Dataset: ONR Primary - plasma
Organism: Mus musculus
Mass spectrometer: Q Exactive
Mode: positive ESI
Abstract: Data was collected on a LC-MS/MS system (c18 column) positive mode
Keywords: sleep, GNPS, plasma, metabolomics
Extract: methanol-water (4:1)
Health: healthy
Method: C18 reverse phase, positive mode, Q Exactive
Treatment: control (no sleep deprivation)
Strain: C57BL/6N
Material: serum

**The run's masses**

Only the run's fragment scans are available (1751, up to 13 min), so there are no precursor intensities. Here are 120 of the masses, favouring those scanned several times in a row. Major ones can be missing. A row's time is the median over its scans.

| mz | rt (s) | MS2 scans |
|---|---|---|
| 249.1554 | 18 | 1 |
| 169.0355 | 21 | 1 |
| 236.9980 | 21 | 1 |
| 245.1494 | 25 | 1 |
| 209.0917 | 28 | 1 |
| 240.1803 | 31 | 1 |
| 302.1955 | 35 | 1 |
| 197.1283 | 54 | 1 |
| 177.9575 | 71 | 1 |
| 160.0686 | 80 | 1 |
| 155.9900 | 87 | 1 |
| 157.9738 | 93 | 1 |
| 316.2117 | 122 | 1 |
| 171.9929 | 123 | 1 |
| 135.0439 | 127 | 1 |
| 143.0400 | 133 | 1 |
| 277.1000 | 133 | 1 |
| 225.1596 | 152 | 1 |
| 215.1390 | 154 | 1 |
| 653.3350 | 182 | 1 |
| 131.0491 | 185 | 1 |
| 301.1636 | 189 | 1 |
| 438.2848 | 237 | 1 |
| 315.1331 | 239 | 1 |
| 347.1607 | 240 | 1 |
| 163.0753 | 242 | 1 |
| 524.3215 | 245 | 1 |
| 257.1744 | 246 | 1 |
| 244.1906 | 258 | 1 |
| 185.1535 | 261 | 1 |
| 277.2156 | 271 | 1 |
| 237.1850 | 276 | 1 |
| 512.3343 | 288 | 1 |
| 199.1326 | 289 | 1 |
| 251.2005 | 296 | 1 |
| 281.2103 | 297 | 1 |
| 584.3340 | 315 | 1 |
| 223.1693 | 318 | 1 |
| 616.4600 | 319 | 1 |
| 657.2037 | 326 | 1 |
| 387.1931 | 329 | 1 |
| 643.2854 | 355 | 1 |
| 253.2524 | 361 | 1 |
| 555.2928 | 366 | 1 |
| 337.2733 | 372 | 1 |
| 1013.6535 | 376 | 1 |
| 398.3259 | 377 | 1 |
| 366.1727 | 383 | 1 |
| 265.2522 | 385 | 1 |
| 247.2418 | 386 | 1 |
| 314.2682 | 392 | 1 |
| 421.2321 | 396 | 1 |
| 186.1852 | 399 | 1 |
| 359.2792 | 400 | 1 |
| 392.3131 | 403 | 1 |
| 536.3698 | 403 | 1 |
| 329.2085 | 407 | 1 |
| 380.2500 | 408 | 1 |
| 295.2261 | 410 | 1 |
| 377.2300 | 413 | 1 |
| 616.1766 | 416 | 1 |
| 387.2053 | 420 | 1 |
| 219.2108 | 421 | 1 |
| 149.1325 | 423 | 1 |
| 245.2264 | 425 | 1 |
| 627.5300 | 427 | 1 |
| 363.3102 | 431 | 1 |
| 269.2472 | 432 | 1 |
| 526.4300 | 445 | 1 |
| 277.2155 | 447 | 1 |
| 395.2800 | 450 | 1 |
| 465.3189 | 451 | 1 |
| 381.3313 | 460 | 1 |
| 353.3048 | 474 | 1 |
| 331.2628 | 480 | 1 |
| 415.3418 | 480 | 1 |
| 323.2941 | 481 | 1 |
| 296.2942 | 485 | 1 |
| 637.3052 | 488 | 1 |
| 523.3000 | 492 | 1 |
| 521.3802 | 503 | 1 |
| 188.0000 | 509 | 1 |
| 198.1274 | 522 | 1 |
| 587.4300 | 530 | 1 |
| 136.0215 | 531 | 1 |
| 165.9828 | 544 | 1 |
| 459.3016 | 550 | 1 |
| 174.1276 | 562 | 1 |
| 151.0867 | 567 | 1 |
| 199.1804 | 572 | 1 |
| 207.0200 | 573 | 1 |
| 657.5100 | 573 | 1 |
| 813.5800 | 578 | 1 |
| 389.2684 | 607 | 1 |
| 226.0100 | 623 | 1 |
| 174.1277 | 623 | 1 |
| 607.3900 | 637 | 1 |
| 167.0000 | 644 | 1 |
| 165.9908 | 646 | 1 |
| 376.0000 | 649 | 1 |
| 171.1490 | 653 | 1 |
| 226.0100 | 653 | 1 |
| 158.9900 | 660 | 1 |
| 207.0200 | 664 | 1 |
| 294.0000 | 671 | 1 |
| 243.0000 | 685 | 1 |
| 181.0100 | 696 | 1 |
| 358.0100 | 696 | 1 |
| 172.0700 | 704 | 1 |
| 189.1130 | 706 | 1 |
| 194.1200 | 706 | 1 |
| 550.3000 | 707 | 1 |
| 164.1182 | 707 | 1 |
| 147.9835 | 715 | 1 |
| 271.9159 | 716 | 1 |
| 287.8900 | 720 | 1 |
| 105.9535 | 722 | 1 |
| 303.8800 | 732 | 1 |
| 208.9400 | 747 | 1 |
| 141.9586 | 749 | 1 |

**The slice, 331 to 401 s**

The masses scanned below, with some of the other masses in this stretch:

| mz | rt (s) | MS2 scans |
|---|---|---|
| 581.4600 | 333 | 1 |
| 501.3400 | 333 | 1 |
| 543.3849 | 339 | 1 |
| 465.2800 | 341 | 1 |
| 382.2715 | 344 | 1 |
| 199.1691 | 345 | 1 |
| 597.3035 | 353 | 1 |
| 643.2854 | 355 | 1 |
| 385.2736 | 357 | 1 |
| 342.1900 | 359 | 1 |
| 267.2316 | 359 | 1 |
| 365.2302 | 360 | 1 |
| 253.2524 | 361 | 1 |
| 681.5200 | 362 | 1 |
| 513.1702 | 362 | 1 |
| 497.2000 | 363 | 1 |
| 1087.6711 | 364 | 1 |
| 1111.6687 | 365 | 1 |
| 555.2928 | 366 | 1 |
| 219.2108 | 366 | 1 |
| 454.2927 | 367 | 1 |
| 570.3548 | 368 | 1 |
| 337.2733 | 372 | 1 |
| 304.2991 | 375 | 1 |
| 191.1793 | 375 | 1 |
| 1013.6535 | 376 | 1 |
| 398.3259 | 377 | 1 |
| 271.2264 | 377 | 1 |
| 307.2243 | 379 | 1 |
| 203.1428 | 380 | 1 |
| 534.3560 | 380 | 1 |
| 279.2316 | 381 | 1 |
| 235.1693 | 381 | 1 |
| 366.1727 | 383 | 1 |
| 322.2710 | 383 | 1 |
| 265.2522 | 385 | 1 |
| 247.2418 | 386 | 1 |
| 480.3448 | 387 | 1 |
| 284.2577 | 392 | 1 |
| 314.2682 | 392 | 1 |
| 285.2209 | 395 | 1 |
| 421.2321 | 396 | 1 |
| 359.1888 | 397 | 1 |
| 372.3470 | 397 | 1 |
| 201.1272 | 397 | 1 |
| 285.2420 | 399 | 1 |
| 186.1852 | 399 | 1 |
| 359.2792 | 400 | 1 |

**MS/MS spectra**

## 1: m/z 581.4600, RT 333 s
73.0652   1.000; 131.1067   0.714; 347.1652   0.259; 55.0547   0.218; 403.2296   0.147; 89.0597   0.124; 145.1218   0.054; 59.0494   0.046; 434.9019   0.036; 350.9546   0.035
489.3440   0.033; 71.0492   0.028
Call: Small ions: 131.1067 C7H15O2+, 89.0597 C4H9O2+, 73.0652 C4H9O+, 55.0547 C4H7+. Tentative formulas, best first: C31H65O9+, score 0.14. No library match.

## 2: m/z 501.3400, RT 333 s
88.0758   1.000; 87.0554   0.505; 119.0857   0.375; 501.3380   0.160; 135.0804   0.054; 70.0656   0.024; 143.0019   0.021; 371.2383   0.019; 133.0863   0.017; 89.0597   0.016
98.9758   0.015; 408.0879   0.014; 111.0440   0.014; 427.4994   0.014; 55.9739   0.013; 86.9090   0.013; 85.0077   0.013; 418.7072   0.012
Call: Small ions: 135.0804 C9H11O+, 119.0857 C9H11+, 88.0758 C4H10NO+, 87.0554 C3H7N2O+. No formula scored well. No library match.

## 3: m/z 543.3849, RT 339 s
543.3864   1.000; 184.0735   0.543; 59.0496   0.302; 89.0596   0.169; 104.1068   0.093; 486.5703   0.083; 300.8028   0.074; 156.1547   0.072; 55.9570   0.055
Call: Small ions: 104.1068 C5H14NO+, 89.0596 C4H9O2+, 59.0496 C3H7O+. Possible markers: 104.1068 (choline), 89.0596 (polyethylene glycol unit). No formula scored well. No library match.

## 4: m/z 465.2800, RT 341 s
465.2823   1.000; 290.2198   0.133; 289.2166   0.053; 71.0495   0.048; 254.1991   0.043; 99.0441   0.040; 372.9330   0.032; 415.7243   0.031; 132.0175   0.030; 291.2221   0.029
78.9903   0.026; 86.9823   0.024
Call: Small ions: 99.0441 C5H7O2+, 71.0495 C4H7O+. Tentative formulas, best first: C21H41N2O9+, score 0.15. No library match.

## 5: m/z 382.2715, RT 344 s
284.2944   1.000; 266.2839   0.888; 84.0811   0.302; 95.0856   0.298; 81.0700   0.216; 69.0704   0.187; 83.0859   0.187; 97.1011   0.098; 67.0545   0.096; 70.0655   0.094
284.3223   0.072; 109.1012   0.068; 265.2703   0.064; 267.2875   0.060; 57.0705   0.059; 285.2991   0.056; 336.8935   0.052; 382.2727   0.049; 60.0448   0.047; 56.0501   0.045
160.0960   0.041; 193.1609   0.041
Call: Lipid SPBP 18:0;O2 (C18H40NO5P, [M+H]+); chains and positions are not fixed. (p = 0.90).
Peaks: m/z 56.0501 C3H6N+; m/z 57.0705 C4H9+; m/z 60.0448 C2H6NO+; m/z 67.0545 C5H7+; m/z 69.0704 C5H9+; m/z 70.0655 C4H8N+; m/z 81.0700 C6H9+; m/z 83.0859 C6H11+; m/z 84.0811 C5H10N+; m/z 95.0856 C7H11+; m/z 97.1011 C7H13+; m/z 109.1012 C8H13+; m/z 284.2944 C18H38NO+; m/z 382.2727 precursor

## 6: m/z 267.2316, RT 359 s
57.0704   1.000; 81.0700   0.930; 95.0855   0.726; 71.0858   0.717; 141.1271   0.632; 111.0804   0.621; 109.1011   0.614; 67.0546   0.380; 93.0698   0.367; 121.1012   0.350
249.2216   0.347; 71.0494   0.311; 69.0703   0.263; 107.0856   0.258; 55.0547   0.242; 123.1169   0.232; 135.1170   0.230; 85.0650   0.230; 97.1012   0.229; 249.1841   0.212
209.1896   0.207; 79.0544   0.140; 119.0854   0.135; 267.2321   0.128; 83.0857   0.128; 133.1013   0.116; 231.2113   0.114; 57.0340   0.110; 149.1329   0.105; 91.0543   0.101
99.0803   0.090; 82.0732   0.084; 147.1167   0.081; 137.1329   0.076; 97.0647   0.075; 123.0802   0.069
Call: Level 3: related to the [M+H-2H2O]+ ion of 8-hydroxy-8-(3-octyloxiran-2-yl)octanoic acid, CCCCCCCCC1OC1C(O)CCCCCCC(=O)O, with -C (-12.0000 Da). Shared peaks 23, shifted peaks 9. That gives C17H31O2+. The formula is firmer than the structure.
Peaks: m/z 55.0547 C4H7+; m/z 57.0704 C4H9+; m/z 67.0546 C5H7+; m/z 69.0703 C5H9+; m/z 71.0858 C5H11+; m/z 79.0544 C6H7+; m/z 81.0700 C6H9+; m/z 83.0857 C6H11+; m/z 85.0650 C5H9O+; m/z 91.0543 C7H7+; m/z 93.0698 C7H9+; m/z 95.0855 C7H11+; m/z 97.0647 C6H9O+; m/z 97.1012 C7H13+; m/z 99.0803 C6H11O+; m/z 107.0856 C8H11+; m/z 109.1011 C8H13+; m/z 111.0804 C7H11O+; m/z 119.0854 C9H11+; m/z 121.1012 C9H13+; m/z 123.0802 C8H11O+; m/z 123.1169 C9H15+; m/z 133.1013 C10H13+; m/z 135.1170 C10H15+; m/z 137.1329 C10H17+; m/z 141.1271 C9H17O+; m/z 149.1329 C11H17+; m/z 231.2113 C17H27+; m/z 249.2216 C17H29O+; m/z 267.2321 precursor

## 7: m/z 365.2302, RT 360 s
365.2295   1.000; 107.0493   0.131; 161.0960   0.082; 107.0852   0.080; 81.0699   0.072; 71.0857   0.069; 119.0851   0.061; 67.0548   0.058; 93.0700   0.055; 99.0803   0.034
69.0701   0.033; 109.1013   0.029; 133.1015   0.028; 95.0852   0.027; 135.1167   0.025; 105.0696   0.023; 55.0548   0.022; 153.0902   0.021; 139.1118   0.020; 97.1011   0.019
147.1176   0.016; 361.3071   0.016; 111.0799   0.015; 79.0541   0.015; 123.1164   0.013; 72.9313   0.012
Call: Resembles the [M+H-H2O]+ spectrum of Prostaglandin H1 (CCCCCC(O)C=CC1C2CC(OO2)C1CCCCCCC(=O)O, m/z 337.2373); the precursor differs by +CO. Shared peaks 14, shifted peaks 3. That gives C21H33O5+. Treat the relationship as a lead only.
Peaks: m/z 55.0548 C4H7+; m/z 67.0548 C5H7+; m/z 69.0701 C5H9+; m/z 79.0541 C6H7+; m/z 81.0699 C6H9+; m/z 93.0700 C7H9+; m/z 95.0852 C7H11+; m/z 97.1011 C7H13+; m/z 105.0696 C8H9+; m/z 107.0493 C7H7O+; m/z 107.0852 C8H11+; m/z 109.1013 C8H13+; m/z 111.0799 C7H11O+; m/z 119.0851 C9H11+; m/z 123.1164 C9H15+; m/z 133.1015 C10H13+; m/z 135.1167 C10H15+; m/z 147.1176 C11H15+; m/z 161.0960 C11H13O+; m/z 365.2295 precursor

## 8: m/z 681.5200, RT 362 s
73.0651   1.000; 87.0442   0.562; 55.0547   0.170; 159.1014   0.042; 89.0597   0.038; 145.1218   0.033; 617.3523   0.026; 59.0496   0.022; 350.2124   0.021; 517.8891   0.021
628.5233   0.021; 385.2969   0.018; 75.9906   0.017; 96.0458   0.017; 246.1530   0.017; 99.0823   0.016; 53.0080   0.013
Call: Small ions: 87.0442 C4H7O2+, 73.0651 C4H9O+, 55.0547 C4H7+. Tentative formulas, best first: C42H69N2O5+, score 0.49. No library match.

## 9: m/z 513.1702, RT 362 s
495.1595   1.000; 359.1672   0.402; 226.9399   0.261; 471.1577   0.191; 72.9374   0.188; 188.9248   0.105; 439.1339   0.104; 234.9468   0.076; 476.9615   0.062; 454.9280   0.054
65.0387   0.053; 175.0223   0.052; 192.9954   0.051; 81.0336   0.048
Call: Neutral losses: H2O to 495.1595. Small ions: 65.0387 C5H5+. No formula scored well. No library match.

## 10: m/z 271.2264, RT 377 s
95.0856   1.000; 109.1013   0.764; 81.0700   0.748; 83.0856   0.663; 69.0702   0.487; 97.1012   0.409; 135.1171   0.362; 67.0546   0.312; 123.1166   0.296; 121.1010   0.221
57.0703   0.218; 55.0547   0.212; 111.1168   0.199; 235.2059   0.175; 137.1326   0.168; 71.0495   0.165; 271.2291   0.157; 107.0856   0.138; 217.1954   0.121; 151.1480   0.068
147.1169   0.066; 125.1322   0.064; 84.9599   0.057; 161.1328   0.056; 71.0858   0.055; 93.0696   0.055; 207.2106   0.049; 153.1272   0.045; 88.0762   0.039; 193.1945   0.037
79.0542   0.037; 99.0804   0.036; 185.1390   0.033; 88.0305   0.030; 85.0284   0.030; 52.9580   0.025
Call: Level 3: related to the [M+H]+ ion of 8-hydroxy-8-(3-octyloxiran-2-yl)octanoic acid, CCCCCCCCC1OC1C(O)CCCCCCC(=O)O, with -C2H4O (-44.0262 Da). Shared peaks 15, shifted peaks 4. So [M+H]+ of C16H30O3. Treat the relationship as a lead only.
Peaks: m/z 55.0547 C4H7+; m/z 57.0703 C4H9+; m/z 67.0546 C5H7+; m/z 69.0702 C5H9+; m/z 71.0858 C5H11+; m/z 81.0700 C6H9+; m/z 83.0856 C6H11+; m/z 93.0696 C7H9+; m/z 95.0856 C7H11+; m/z 97.1012 C7H13+; m/z 107.0856 C8H11+; m/z 109.1013 C8H13+; m/z 111.1168 C8H15+; m/z 121.1010 C9H13+; m/z 123.1166 C9H15+; m/z 135.1171 C10H15+; m/z 137.1326 C10H17+; m/z 217.1954 C16H25+; m/z 235.2059 C16H27O+; m/z 271.2291 precursor

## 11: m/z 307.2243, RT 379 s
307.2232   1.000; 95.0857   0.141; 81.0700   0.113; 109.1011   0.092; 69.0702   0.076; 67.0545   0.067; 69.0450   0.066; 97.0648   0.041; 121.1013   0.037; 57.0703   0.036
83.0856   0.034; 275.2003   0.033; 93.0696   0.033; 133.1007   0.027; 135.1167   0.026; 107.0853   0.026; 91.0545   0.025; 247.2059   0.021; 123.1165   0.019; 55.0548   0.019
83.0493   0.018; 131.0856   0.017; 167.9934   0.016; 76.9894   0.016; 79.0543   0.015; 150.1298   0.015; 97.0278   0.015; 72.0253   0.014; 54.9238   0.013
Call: Composition C17H32NaO3+; not identified further. Another ion of the same compound would help confirm this. (p = 0.96).
Peaks: m/z 55.0548 C4H7+; m/z 57.0703 C4H9+; m/z 67.0545 C5H7+; m/z 69.0702 C5H9+; m/z 79.0543 C6H7+; m/z 81.0700 C6H9+; m/z 83.0493 C5H7O+; m/z 83.0856 C6H11+; m/z 91.0545 C7H7+; m/z 93.0696 C7H9+; m/z 95.0857 C7H11+; m/z 97.0278 C5H5O2+; m/z 97.0648 C6H9O+; m/z 107.0853 C8H11+; m/z 109.1011 C8H13+; m/z 121.1013 C9H13+; m/z 123.1165 C9H15+; m/z 131.0856 C10H11+; m/z 133.1007 C10H13+; m/z 135.1167 C10H15+; m/z 247.2059 C17H27O+; m/z 307.2232 precursor

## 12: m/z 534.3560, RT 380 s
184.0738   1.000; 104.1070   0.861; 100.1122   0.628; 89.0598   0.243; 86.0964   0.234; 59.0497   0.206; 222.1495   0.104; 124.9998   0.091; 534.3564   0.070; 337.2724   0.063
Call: lysophosphatidylcholine; LPC 19:2; C27H52NO7P; [M+H]+.
Peaks: m/z 59.0497 C3H7O+; m/z 86.0964 C5H12N+; m/z 100.1122 C6H14N+; m/z 104.1070 C5H14NO+; m/z 124.9998 C2H6O4P+; m/z 184.0738 C5H15NO4P+; m/z 222.1495 C13H20NO2+; m/z 337.2724 C21H37O3+; m/z 534.3564 precursor

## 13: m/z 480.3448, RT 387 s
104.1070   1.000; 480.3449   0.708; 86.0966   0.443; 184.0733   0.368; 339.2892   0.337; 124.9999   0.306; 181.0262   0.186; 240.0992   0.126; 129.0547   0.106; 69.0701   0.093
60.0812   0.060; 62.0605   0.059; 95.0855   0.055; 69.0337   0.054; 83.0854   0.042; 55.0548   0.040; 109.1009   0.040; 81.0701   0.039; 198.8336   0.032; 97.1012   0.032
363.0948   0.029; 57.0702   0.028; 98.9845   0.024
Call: Ion C24H51NO6P+, likely [M+H]+ of C24H50NO6P; structure open. (p = 0.92). Class: Glycerophospholipids.
Peaks: m/z 55.0548 C4H7+; m/z 60.0812 C3H10N+; m/z 62.0605 C2H8NO+; m/z 69.0337 C4H5O+; m/z 69.0701 C5H9+; m/z 83.0854 C6H11+; m/z 86.0966 C5H12N+; m/z 95.0855 C7H11+; m/z 104.1070 C5H14NO+; m/z 109.1009 C8H13+; m/z 124.9999 C2H6O4P+; m/z 129.0547 C6H9O3+; m/z 181.0262 C5H10O5P+; m/z 184.0733 C5H15NO4P+; m/z 240.0992 C8H19NO5P+; m/z 339.2892 C21H39O3+; m/z 480.3449 precursor

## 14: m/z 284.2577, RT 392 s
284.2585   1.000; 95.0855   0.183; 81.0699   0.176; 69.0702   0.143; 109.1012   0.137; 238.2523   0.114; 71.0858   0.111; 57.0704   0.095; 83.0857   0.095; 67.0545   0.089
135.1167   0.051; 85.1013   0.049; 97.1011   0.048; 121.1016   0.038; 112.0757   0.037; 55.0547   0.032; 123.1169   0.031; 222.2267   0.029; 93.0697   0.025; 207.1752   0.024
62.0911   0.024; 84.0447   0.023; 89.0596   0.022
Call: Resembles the [M+H]+ spectrum of FA 16:1 (m/z 255.2319); the precursor differs by +CH3N. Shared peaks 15, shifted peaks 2. Likely C17H33NO2, observed as [M+H]+. The link is tentative.
Peaks: m/z 55.0547 C4H7+; m/z 57.0704 C4H9+; m/z 67.0545 C5H7+; m/z 69.0702 C5H9+; m/z 71.0858 C5H11+; m/z 81.0699 C6H9+; m/z 83.0857 C6H11+; m/z 84.0447 C4H6NO+; m/z 85.1013 C6H13+; m/z 93.0697 C7H9+; m/z 95.0855 C7H11+; m/z 97.1011 C7H13+; m/z 109.1012 C8H13+; m/z 112.0757 C6H10NO+; m/z 121.1016 C9H13+; m/z 123.1169 C9H15+; m/z 135.1167 C10H15+; m/z 284.2585 precursor

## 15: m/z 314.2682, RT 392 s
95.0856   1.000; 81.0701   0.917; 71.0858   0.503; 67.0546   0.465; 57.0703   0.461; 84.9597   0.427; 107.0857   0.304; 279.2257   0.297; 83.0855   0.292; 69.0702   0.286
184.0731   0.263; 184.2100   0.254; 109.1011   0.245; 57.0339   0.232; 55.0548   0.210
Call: Composition C18H36NO3+; not identified further. (p = 1.00).
Peaks: m/z 55.0548 C4H7+; m/z 57.0339 C3H5O+; m/z 57.0703 C4H9+; m/z 67.0546 C5H7+; m/z 69.0702 C5H9+; m/z 71.0858 C5H11+; m/z 81.0701 C6H9+; m/z 83.0855 C6H11+; m/z 95.0856 C7H11+; m/z 107.0857 C8H11+; m/z 109.1011 C8H13+

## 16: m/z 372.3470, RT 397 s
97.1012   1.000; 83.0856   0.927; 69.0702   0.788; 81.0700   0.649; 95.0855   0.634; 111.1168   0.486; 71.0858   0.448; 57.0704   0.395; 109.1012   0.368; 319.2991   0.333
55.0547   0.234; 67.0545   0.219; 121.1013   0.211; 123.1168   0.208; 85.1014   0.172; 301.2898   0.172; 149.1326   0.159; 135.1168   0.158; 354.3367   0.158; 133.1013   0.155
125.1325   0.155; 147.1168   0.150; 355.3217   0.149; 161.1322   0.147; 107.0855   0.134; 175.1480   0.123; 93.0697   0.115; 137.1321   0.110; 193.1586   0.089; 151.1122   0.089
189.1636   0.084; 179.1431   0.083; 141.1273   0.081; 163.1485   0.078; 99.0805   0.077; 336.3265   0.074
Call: Composition C22H46NO3+; not identified further. (p = 0.99).
Peaks: m/z 55.0547 C4H7+; m/z 57.0704 C4H9+; m/z 67.0545 C5H7+; m/z 69.0702 C5H9+; m/z 71.0858 C5H11+; m/z 81.0700 C6H9+; m/z 83.0856 C6H11+; m/z 85.1014 C6H13+; m/z 93.0697 C7H9+; m/z 95.0855 C7H11+; m/z 97.1012 C7H13+; m/z 99.0805 C6H11O+; m/z 107.0855 C8H11+; m/z 109.1012 C8H13+; m/z 111.1168 C8H15+; m/z 121.1013 C9H13+; m/z 123.1168 C9H15+; m/z 125.1325 C9H17+; m/z 133.1013 C10H13+; m/z 135.1168 C10H15+; m/z 137.1321 C10H17+; m/z 141.1273 C9H17O+; m/z 147.1168 C11H15+; m/z 149.1326 C11H17+; m/z 151.1122 C10H15O+; m/z 161.1322 C12H17+; m/z 163.1485 C12H19+; m/z 175.1480 C13H19+; m/z 179.1431 C12H19O+; m/z 189.1636 C14H21+; m/z 193.1586 C13H21O+; m/z 301.2898 C22H37+; m/z 319.2991 C22H39O+; m/z 336.3265 C22H42NO+; m/z 354.3367 C22H44NO2+; m/z 355.3217 C22H43O3+

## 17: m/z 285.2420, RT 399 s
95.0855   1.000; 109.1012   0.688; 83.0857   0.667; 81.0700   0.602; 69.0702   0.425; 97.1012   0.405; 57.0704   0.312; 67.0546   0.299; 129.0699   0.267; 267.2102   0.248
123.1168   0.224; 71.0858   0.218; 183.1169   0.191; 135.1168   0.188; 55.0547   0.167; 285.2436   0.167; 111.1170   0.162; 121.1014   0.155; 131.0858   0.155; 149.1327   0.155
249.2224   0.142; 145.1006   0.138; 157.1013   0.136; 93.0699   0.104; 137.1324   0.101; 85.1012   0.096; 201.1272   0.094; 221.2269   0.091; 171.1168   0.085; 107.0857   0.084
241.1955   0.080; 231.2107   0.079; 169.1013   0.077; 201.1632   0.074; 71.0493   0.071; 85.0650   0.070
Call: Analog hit: MG 16:1 | [M+H-H2O]+ | delta -26.0157 | -C2H2. (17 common, 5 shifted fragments) Ion formula C17H33O3+. Treat the relationship as a lead only.
Peaks: m/z 55.0547 C4H7+; m/z 57.0704 C4H9+; m/z 67.0546 C5H7+; m/z 69.0702 C5H9+; m/z 71.0493 C4H7O+; m/z 71.0858 C5H11+; m/z 81.0700 C6H9+; m/z 83.0857 C6H11+; m/z 85.0650 C5H9O+; m/z 85.1012 C6H13+; m/z 93.0699 C7H9+; m/z 95.0855 C7H11+; m/z 97.1012 C7H13+; m/z 107.0857 C8H11+; m/z 109.1012 C8H13+; m/z 111.1170 C8H15+; m/z 121.1014 C9H13+; m/z 123.1168 C9H15+; m/z 135.1168 C10H15+; m/z 137.1324 C10H17+; m/z 149.1327 C11H17+; m/z 285.2436 precursor

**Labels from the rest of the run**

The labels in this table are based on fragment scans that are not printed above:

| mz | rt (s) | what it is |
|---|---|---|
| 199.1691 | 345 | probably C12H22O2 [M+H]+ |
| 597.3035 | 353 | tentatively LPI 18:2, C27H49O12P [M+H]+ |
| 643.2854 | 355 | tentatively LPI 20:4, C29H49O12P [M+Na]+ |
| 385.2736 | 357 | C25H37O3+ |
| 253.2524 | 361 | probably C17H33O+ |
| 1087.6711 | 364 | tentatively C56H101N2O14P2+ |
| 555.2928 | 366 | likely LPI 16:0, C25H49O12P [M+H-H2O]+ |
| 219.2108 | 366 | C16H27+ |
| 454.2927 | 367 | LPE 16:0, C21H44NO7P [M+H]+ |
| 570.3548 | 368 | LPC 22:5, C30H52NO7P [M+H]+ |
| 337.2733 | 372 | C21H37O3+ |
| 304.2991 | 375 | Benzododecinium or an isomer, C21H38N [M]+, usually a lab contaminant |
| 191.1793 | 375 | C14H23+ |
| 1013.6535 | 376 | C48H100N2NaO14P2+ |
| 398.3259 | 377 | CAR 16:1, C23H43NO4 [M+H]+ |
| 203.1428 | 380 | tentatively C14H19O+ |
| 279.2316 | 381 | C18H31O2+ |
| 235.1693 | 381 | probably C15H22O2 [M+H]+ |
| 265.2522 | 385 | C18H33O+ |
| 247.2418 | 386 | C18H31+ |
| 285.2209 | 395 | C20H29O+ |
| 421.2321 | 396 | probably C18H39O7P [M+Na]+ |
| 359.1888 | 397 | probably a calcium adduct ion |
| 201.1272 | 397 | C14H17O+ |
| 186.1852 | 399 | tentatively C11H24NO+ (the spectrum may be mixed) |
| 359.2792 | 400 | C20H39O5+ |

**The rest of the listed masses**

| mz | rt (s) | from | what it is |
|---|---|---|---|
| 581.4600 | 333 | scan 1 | unlabelled |
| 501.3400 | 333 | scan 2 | unlabelled |
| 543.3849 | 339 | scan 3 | unlabelled |
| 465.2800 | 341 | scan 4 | unlabelled |
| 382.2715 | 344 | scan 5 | SPBP 18:0;O2, C18H40NO5P [M+H]+ |
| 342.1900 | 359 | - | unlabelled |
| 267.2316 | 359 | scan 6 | C17H31O2+ |
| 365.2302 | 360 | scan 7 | C21H33O5+ |
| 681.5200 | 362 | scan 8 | unlabelled |
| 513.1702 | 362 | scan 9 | unlabelled |
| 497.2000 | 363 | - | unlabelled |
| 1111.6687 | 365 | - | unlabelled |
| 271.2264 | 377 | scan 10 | probably C16H30O3 [M+H]+ |
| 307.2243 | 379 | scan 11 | probably C17H32NaO3+ |
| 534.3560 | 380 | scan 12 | LPC 19:2, C27H52NO7P [M+H]+ |
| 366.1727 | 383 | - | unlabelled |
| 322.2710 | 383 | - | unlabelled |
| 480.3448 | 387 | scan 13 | probably C24H50NO6P [M+H]+ |
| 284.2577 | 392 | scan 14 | probably C17H33NO2 [M+H]+ |
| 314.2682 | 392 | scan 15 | C18H36NO3+ |
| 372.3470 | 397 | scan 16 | C22H46NO3+ |
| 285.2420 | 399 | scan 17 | C17H33O3+ |